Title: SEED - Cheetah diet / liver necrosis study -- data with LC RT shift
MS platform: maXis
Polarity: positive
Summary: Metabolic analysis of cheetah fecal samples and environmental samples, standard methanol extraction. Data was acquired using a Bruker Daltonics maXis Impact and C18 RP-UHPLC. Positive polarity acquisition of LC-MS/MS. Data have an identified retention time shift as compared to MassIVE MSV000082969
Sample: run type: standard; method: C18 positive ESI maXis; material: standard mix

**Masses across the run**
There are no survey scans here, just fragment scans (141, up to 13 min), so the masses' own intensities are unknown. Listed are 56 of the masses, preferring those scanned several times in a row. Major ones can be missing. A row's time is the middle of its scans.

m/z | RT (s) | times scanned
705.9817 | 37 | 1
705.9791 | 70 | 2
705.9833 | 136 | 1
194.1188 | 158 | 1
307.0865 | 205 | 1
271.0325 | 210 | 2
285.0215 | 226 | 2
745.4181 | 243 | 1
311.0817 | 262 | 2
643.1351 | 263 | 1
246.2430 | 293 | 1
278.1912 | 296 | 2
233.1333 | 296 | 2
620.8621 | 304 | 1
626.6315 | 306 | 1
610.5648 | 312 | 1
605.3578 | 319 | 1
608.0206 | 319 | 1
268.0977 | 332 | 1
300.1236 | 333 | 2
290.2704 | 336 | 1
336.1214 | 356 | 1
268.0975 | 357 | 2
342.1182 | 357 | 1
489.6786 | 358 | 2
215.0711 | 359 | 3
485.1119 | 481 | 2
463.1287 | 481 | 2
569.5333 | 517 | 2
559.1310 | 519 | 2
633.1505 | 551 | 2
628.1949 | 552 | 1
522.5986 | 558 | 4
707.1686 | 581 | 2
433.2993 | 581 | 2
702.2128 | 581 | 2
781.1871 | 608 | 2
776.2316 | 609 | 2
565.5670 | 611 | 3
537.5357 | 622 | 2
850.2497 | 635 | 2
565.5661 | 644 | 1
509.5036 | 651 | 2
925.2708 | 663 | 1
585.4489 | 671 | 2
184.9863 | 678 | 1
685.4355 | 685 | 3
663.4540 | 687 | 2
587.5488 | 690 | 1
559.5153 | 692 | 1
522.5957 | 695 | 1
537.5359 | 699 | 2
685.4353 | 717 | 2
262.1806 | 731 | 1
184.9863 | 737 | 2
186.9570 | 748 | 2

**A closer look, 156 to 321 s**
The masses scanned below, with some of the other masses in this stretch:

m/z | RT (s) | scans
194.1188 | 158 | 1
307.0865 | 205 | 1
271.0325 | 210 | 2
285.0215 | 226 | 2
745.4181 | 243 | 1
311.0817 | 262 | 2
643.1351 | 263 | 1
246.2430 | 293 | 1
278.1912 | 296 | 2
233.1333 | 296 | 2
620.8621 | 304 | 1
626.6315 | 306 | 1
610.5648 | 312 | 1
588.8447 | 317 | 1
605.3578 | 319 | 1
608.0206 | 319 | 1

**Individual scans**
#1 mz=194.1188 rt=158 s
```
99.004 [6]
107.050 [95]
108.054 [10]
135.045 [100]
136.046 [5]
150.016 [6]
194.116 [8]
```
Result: Best ion formula, uncertain: C11H16NO2+.
Peaks:
- 194.116 C11H16NO2+ (precursor)
- 135.045 C8H7O2+
- 107.050 C7H7O+

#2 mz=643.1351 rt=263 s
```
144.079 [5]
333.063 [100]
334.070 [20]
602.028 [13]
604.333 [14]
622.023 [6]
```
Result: Best ion formula, uncertain: C24H28N8NaO8S2+.
Peaks:
- 144.079 C8H11NNa+

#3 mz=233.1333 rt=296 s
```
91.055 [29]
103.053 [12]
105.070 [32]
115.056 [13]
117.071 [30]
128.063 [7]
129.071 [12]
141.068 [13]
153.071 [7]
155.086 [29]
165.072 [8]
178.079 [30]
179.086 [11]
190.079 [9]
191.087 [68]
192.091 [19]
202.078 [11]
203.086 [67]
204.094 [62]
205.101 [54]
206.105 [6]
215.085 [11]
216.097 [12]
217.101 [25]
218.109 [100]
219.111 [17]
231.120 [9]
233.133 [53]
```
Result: Best ion formula, uncertain: C18H17+. The call may need more than this one scan.
Peaks:
- 233.133 C18H17+ (precursor)
- 218.109 C17H14+•
- 217.101 C17H13+
- 205.101 C16H13+
- 204.094 C16H12+•
- 203.086 C16H11+
- 179.086 C14H11+
- 155.086 C12H11+
- 129.071 C10H9+
- 105.070 C8H9+
- 103.053 C8H7+
- 91.055 C7H7+

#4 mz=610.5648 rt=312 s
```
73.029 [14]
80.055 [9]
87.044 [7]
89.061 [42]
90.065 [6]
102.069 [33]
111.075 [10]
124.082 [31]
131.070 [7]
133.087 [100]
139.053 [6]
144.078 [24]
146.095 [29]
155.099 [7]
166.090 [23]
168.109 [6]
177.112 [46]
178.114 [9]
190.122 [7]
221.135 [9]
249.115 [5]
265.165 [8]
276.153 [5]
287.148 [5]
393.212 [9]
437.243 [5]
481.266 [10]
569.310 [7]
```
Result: Small ions: 131.070 C6H11O3+, 87.044 C4H7O2+, 73.029 C3H5O2+.

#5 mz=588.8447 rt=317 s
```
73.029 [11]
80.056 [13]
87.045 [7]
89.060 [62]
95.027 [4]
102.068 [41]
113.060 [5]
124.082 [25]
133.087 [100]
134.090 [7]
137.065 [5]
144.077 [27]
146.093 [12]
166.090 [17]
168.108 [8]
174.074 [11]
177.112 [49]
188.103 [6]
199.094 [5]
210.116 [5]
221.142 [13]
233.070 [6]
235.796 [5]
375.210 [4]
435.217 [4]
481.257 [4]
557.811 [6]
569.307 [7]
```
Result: Small ions: 113.060 C6H9O2+, 89.060 C4H9O2+.

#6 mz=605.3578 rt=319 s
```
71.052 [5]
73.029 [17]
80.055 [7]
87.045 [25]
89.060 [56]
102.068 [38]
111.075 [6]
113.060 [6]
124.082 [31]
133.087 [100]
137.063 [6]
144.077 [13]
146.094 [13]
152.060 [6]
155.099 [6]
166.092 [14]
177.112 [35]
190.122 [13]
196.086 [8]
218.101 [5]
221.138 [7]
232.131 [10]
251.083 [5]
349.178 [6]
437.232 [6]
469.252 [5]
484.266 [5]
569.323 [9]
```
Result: Small ions: 133.087 C6H13O3+, 113.060 C6H9O2+, 89.060 C4H9O2+, 73.029 C3H5O2+.

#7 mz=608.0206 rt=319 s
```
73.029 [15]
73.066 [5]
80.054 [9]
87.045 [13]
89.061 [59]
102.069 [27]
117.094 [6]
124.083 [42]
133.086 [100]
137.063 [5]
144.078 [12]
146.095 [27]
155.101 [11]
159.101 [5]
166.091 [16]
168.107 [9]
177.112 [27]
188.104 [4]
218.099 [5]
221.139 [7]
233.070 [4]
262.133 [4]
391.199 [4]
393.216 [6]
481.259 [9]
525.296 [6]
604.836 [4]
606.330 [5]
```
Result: Small ions: 133.086 C6H13O3+, 89.061 C4H9O2+, 73.029 C3H5O2+.

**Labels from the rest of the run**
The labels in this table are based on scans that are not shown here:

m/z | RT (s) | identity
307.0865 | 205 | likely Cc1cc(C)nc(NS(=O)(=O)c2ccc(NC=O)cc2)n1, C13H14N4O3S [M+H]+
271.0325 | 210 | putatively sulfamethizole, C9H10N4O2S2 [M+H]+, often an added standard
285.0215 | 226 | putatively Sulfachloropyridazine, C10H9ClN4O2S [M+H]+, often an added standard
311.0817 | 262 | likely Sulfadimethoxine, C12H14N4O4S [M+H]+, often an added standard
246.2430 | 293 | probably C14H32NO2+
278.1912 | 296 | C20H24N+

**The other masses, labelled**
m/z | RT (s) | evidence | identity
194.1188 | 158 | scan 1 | tentatively C11H16NO2+
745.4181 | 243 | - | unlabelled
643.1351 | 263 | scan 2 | tentatively C24H28N8NaO8S2+
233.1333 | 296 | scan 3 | tentatively C18H17+
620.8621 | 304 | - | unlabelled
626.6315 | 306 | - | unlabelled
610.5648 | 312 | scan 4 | unlabelled
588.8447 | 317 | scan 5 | unlabelled
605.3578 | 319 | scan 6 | unlabelled
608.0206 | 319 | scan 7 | unlabelled